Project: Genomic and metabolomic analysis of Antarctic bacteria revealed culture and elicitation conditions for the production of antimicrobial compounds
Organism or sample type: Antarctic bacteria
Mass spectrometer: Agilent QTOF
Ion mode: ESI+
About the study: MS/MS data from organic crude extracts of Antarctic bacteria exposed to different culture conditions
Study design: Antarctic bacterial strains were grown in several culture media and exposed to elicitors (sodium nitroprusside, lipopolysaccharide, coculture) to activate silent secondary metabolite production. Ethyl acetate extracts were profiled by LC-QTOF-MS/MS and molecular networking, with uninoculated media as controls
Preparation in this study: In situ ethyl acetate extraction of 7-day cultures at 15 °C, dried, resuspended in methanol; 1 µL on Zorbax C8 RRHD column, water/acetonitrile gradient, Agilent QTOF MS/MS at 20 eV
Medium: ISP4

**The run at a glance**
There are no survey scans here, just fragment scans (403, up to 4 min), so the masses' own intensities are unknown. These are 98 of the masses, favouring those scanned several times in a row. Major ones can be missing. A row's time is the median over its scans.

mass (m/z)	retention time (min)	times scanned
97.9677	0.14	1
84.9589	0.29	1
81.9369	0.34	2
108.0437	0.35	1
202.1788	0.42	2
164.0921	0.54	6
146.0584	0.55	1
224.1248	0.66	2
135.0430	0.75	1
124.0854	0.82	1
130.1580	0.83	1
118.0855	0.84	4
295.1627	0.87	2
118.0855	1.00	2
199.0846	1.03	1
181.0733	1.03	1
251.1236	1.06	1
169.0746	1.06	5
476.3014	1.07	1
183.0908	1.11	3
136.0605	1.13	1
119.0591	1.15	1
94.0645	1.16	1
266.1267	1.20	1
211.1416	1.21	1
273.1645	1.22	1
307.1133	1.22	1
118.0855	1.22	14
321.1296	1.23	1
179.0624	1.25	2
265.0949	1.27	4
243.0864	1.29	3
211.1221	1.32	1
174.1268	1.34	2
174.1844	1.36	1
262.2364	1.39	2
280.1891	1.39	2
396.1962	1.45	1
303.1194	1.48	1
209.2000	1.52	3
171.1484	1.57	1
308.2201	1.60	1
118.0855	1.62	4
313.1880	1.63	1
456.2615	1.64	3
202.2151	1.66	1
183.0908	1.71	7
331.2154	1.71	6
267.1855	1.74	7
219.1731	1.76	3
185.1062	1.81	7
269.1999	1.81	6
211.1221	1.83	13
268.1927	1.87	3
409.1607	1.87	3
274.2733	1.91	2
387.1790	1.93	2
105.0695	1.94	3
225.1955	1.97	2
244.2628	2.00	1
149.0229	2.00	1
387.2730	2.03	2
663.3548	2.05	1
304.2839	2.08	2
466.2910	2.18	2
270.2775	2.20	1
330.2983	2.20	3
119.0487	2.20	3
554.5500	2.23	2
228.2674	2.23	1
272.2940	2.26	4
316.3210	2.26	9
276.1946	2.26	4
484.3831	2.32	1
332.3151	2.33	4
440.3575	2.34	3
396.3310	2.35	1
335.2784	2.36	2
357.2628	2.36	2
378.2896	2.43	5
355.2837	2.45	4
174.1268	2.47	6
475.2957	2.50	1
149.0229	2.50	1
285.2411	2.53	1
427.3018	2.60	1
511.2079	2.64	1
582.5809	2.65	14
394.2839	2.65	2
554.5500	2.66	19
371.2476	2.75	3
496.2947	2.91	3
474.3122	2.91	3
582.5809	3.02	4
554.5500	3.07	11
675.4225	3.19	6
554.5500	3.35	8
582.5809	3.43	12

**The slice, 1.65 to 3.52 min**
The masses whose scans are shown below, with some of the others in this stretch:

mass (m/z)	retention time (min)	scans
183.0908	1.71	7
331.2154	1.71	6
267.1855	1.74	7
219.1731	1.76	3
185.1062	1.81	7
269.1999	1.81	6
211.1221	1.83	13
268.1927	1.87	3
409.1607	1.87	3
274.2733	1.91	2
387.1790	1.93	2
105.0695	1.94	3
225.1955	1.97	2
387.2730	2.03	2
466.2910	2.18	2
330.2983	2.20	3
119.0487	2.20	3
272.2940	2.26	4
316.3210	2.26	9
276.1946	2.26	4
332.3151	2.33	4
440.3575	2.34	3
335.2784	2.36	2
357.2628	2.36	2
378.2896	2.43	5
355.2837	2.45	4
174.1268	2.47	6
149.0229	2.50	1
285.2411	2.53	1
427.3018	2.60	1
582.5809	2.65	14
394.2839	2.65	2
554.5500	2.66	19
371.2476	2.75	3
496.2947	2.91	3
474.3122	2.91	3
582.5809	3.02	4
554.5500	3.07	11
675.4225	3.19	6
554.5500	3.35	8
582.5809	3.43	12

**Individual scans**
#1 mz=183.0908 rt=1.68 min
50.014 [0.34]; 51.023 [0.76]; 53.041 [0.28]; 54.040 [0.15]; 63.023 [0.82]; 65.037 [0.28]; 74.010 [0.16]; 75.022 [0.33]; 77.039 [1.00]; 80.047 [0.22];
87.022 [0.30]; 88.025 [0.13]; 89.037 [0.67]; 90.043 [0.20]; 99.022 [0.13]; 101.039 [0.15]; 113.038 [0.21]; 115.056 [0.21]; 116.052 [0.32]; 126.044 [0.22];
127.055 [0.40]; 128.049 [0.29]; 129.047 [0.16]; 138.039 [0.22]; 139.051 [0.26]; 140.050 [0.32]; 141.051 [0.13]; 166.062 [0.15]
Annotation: Ion C12H11N2+, likely [M+H]+ of C12H10N2; structure open. (p = 0.97).
Peaks: m/z 51.023 C4H3+; m/z 63.023 C5H3+; m/z 65.037 C5H5+; m/z 77.039 C6H5+; m/z 89.037 C7H5+ loss of C5H6N2; m/z 101.039 C8H5+ loss of C4H6N2; m/z 113.038 C9H5+ loss of C3H6N2; m/z 127.055 C10H7+ loss of C2H4N2; m/z 128.049 C9H6N+ loss of C3H5N; m/z 140.050 C10H6N+ loss of C2H5N
Structure candidates for C12H10N2 [M+H]+, most likely first: 5,10-dihydrophenazine, c1ccc2c(c1)Nc1ccccc1N2 (7%); 9H-carbazol-3-amine, Nc1ccc2[nH]c3ccccc3c2c1 (5%); none of these (88%)

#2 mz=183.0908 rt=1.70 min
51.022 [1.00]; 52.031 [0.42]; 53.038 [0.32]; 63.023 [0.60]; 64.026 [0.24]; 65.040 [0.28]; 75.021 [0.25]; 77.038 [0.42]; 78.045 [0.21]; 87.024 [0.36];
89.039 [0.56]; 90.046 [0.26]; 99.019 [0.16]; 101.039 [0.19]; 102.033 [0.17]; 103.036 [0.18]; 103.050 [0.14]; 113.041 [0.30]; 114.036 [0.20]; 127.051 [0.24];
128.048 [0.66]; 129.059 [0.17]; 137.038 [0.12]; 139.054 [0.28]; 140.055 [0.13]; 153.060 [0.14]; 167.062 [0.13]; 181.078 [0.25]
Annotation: Ion C12H11N2+, likely [M+H]+ of C12H10N2; structure open. (p = 0.94).
Peaks: m/z 51.022 C4H3+; m/z 53.038 C4H5+; m/z 63.023 C5H3+; m/z 65.040 C5H5+; m/z 77.038 C6H5+; m/z 89.039 C7H5+ loss of C5H6N2; m/z 101.039 C8H5+ loss of C4H6N2; m/z 102.033 C7H4N+ loss of C5H7N; m/z 128.048 C9H6N+ loss of C3H5N; m/z 139.054 C11H7+ loss of CH4N2

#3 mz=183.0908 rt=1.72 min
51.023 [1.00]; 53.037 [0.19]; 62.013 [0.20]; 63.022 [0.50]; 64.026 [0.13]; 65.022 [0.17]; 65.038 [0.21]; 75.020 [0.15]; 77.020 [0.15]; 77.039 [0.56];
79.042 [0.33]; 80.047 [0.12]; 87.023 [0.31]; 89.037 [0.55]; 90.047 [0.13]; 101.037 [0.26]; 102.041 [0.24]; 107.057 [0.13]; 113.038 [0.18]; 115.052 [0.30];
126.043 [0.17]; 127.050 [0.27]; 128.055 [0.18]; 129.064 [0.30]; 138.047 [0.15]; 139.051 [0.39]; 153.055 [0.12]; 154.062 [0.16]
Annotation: Ion C12H11N2+, likely [M+H]+ of C12H10N2; structure open. (p = 0.96).
Peaks: m/z 51.023 C4H3+; m/z 53.037 C4H5+; m/z 63.022 C5H3+; m/z 65.038 C5H5+; m/z 77.039 C6H5+; m/z 89.037 C7H5+ loss of C5H6N2; m/z 101.037 C8H5+ loss of C4H6N2; m/z 113.038 C9H5+ loss of C3H6N2

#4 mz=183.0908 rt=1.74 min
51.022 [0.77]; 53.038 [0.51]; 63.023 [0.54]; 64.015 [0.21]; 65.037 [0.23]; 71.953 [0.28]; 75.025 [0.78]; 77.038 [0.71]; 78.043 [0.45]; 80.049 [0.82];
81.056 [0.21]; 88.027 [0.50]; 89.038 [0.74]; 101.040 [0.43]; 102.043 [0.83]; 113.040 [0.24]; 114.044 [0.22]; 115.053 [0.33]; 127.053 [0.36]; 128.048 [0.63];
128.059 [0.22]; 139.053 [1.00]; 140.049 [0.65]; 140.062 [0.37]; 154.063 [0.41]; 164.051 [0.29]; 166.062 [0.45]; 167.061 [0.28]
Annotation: Ion C12H11N2+, likely [M+H]+ of C12H10N2; structure open. (p = 0.94).
Peaks: m/z 51.022 C4H3+; m/z 53.038 C4H5+; m/z 63.023 C5H3+; m/z 77.038 C6H5+; m/z 80.049 C5H6N+; m/z 89.038 C7H5+ loss of C5H6N2; m/z 101.040 C8H5+ loss of C4H6N2; m/z 113.040 C9H5+ loss of C3H6N2; m/z 115.053 C9H7+ loss of C3H4N2; m/z 127.053 C10H7+ loss of C2H4N2; m/z 128.048 C9H6N+ loss of C3H5N; m/z 139.053 C11H7+ loss of CH4N2; m/z 140.049 C10H6N+ loss of C2H5N; m/z 154.063 C11H8N+ loss of CH3N; m/z 167.061 C11H7N2+ loss of CH4
Structure candidates for C12H10N2 [M+H]+, most likely first: 5,10-dihydrophenazine, c1ccc2c(c1)Nc1ccccc1N2 (7%); 9H-carbazol-3-amine, Nc1ccc2[nH]c3ccccc3c2c1 (5%); none of these (88%)

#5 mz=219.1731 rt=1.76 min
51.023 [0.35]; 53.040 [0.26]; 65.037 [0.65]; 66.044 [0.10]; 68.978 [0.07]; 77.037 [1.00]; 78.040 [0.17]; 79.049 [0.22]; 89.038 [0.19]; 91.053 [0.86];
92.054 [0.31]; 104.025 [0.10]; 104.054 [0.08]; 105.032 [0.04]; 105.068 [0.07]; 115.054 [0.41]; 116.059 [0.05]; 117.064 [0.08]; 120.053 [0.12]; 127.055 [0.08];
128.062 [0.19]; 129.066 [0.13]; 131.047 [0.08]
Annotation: Ion formula C15H23O+; adduct and structure open. (p = 0.99).
Peaks: m/z 51.023 C4H3+; m/z 53.040 C4H5+; m/z 65.037 C5H5+; m/z 77.037 C6H5+; m/z 89.038 C7H5+; m/z 91.053 C7H7+; m/z 105.032 C7H5O+; m/z 105.068 C8H9+; m/z 115.054 C9H7+

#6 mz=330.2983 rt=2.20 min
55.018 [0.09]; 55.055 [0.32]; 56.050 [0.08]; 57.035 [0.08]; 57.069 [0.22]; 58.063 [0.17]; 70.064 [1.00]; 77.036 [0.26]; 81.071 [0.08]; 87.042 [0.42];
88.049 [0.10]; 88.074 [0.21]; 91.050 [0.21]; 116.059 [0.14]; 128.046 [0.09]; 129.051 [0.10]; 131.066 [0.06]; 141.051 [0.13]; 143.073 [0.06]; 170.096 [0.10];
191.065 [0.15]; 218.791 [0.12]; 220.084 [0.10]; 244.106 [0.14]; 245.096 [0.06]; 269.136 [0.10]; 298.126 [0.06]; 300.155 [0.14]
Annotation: Ion formula C19H40NO3+; adduct and structure open. (p = 0.94).
Peaks: m/z 55.018 C3H3O+; m/z 55.055 C4H7+; m/z 56.050 C3H6N+; m/z 57.069 C4H9+; m/z 70.064 C4H8N+; m/z 81.071 C6H9+; m/z 87.042 C4H7O2+; m/z 88.074 C4H10NO+

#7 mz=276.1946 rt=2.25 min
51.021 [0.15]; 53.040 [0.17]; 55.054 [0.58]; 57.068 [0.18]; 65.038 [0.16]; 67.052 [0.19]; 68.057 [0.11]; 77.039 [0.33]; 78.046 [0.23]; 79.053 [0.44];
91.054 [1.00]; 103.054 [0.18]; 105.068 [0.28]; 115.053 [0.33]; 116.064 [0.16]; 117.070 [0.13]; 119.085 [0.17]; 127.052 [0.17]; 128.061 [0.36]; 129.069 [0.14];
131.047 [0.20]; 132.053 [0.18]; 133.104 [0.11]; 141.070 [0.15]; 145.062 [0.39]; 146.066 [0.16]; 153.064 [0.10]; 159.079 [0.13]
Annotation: Ion formula C17H26NO2+; adduct and structure open. (p = 0.99).
Peaks: m/z 51.021 C4H3+; m/z 53.040 C4H5+; m/z 55.054 C4H7+; m/z 65.038 C5H5+; m/z 77.039 C6H5+; m/z 79.053 C6H7+; m/z 91.054 C7H7+; m/z 103.054 C8H7+; m/z 105.068 C8H9+; m/z 115.053 C9H7+; m/z 117.070 C9H9+; m/z 119.085 C9H11+; m/z 129.069 C10H9+; m/z 141.070 C11H9+; m/z 159.079 C11H11O+

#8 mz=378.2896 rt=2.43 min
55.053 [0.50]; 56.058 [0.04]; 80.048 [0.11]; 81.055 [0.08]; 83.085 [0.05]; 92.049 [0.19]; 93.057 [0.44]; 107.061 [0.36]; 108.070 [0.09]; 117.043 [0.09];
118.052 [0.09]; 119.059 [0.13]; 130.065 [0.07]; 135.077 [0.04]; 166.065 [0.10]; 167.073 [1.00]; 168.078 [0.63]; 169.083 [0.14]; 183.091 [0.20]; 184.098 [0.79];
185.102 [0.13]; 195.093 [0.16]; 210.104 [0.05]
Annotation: Small ions: 130.065 C9H8N+, 83.085 C6H11+, 55.053 C4H7+.

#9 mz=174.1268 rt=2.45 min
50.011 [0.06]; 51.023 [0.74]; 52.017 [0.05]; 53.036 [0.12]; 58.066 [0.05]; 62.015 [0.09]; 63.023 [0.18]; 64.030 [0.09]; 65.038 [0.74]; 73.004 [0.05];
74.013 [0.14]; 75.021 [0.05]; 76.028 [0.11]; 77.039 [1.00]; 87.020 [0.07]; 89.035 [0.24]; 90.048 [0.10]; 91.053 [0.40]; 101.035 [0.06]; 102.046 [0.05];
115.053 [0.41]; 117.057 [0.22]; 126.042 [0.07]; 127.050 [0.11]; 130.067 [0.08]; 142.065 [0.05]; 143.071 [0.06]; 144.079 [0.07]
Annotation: [M+H]+ of C12H15N; best candidate, uncertain: 2,2,4-Trimethyl-1,2-dihydroquinoline, CC1=CC(C)(C)Nc2ccccc21. (p = 0.55).
Peaks: m/z 51.023 C4H3+; m/z 52.017 C3H2N+; m/z 58.066 C3H8N+; m/z 63.023 C5H3+; m/z 65.038 C5H5+; m/z 77.039 C6H5+ loss of C6H11N; m/z 91.053 C7H7+ loss of C5H9N; m/z 115.053 C9H7+ loss of C3H9N; m/z 144.079 C10H10N+ loss of C2H6
Structure candidates for C12H15N [M+H]+, most likely first: 2,2,4-Trimethyl-1,2-dihydroquinoline, CC1=CC(C)(C)Nc2ccccc21 (55%); none of these (45%)

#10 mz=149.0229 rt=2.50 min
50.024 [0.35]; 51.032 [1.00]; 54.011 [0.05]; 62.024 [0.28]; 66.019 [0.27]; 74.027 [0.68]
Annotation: Ion formula probably C8H5O3+. Much of the strong signal is not assigned to this ion.

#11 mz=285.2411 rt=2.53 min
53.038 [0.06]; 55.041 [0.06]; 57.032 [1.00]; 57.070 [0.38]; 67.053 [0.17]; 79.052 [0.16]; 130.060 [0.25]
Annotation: Ion formula probably C17H33O3+. (p = 0.68).
Peaks: m/z 53.038 C4H5+; m/z 57.032 C3H5O+; m/z 57.070 C4H9+; m/z 67.053 C5H7+

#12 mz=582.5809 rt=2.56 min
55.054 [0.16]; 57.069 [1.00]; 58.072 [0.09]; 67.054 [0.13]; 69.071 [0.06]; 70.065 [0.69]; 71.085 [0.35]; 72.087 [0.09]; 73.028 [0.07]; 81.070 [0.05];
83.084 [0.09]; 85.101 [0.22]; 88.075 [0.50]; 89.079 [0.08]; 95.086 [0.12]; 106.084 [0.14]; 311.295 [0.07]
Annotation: Formula candidates: C37H76NO3+ 0.73. If right, neutral C37H75NO3, [M+H]+. Assuming C37H76NO3+: fragment formulas: 311.295 C20H39O2+, 95.086 C7H11+, 88.075 C4H10NO+, 85.101 C6H13+, 83.084 C6H11+, 81.070 C6H9+, 73.028 C3H5O2+, 71.085 C5H11+, 70.065 C4H8N+, 67.054 C5H7+, 57.069 C4H9+, 55.054 C4H7+.

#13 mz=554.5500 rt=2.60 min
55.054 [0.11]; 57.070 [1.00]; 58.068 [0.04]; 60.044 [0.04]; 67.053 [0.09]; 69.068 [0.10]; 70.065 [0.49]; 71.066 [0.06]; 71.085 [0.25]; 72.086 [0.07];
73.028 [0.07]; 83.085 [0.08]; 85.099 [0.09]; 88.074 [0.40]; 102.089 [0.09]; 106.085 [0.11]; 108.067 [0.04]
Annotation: Ion formula probably C35H72NO3+. (p = 0.88).
Peaks: m/z 55.054 C4H7+; m/z 57.070 C4H9+; m/z 67.053 C5H7+; m/z 69.068 C5H9+; m/z 71.085 C5H11+; m/z 73.028 C3H5O2+; m/z 83.085 C6H11+

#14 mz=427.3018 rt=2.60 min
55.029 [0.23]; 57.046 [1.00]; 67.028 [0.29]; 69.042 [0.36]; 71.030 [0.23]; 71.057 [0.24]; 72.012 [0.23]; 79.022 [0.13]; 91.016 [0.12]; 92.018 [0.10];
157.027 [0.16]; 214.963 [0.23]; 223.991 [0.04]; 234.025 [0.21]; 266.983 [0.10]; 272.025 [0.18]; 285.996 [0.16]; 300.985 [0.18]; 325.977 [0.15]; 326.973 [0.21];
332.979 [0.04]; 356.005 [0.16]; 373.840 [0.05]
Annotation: Small ions: 67.028 C3H3N2+, 57.046 C2H5N2+, 55.029 C2H3N2+.

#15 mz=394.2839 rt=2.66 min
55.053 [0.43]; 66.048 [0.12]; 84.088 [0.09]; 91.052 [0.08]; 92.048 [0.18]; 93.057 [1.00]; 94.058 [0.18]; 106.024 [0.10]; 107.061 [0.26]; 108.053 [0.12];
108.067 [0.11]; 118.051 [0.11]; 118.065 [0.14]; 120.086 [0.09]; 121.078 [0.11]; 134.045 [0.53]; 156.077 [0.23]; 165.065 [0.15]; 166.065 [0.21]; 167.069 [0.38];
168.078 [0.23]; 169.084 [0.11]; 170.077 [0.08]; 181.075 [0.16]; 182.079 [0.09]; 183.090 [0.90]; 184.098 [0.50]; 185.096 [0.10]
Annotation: Small ions: 118.065 C8H8N+, 55.053 C4H7+.

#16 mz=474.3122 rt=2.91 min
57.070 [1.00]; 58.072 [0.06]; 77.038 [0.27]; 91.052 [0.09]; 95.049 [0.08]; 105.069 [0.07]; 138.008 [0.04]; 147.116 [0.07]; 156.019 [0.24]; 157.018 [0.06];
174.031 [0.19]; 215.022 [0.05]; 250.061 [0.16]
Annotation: Ion formula probably C28H45NO3P+. (p = 0.79). Class: Benzene and substituted derivatives.
Peaks: m/z 57.070 C4H9+; m/z 77.038 C6H5+; m/z 105.069 C8H9+; m/z 147.116 C11H15+; m/z 174.031 C6H9NO3P+; m/z 250.061 C12H13NO3P+
Structure candidates for C28H44NO3P [M+H]+, most likely first: CC(C)(C)c1ccc(OP(N)(=O)Oc2ccc(C(C)(C)C)cc2C(C)(C)C)c(C(C)(C)C)c1 (in silico) (15%); none of these (85%)

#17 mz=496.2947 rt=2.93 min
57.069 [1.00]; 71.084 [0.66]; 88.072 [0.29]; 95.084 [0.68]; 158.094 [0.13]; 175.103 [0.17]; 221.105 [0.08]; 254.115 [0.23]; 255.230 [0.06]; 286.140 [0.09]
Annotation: Ion formula probably C28H44NNaO3P+. This ion alone may not settle the call. (p = 0.78).
Peaks: m/z 57.069 C4H9+; m/z 71.084 C5H11+; m/z 158.094 C9H13NNa+

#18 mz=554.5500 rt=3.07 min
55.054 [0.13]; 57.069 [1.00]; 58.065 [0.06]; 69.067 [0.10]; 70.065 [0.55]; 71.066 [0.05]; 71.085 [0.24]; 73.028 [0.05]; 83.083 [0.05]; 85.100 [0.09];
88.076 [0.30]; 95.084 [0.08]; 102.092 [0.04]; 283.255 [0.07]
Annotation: Ion formula probably C35H72NO3+. (p = 0.88).
Peaks: m/z 55.054 C4H7+; m/z 57.069 C4H9+; m/z 71.085 C5H11+; m/z 73.028 C3H5O2+; m/z 85.100 C6H13+; m/z 95.084 C7H11+

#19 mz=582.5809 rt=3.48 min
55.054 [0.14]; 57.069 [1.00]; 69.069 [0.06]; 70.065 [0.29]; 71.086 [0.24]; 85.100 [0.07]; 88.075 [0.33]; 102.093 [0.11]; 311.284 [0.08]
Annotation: Formula candidates: C37H76NO3+ 0.79. If right, neutral C37H75NO3, [M+H]+. Assuming C37H76NO3+: peaks explained: 88.075 C4H10NO+, 85.100 C6H13+, 71.086 C5H11+, 70.065 C4H8N+, 69.069 C5H9+, 57.069 C4H9+, 55.054 C4H7+.

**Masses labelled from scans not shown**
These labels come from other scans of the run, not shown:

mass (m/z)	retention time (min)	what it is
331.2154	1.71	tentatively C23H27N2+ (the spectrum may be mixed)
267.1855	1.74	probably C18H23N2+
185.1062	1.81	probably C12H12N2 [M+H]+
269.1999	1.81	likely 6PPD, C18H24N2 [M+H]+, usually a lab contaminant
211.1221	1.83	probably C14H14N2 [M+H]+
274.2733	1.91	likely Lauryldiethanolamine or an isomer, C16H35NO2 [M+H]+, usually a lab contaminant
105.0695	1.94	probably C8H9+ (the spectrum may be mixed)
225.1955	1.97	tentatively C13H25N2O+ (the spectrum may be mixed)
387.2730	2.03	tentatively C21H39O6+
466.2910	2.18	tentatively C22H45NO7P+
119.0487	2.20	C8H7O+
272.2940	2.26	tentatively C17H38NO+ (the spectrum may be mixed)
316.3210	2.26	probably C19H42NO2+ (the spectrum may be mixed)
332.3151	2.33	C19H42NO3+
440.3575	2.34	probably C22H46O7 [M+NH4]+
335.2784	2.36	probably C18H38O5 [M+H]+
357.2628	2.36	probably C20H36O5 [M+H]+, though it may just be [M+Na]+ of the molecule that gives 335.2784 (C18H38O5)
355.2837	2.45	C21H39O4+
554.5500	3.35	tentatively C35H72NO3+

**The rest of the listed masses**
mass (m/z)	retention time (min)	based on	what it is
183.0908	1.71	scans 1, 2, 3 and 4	probably C12H10N2 [M+H]+
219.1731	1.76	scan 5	C15H23O+
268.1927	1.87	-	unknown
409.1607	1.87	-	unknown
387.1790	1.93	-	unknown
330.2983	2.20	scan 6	C19H40NO3+
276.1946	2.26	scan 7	C17H26NO2+
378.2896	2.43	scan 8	unknown
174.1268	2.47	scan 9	tentatively 2,2,4-Trimethyl-1,2-dihydroquinoline, C12H15N [M+H]+, usually a lab contaminant
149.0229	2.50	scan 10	tentatively C8H5O3+ (the spectrum may be mixed)
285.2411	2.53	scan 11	tentatively C17H33O3+
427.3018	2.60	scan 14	unknown
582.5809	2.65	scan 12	unknown
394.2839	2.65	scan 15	unknown
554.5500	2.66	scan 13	tentatively C35H72NO3+
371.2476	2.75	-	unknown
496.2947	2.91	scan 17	tentatively C28H44NNaO3P+
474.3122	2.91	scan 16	tentatively C28H45NO3P+
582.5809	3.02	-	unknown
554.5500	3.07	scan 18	tentatively C35H72NO3+
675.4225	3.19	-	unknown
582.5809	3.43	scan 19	unknown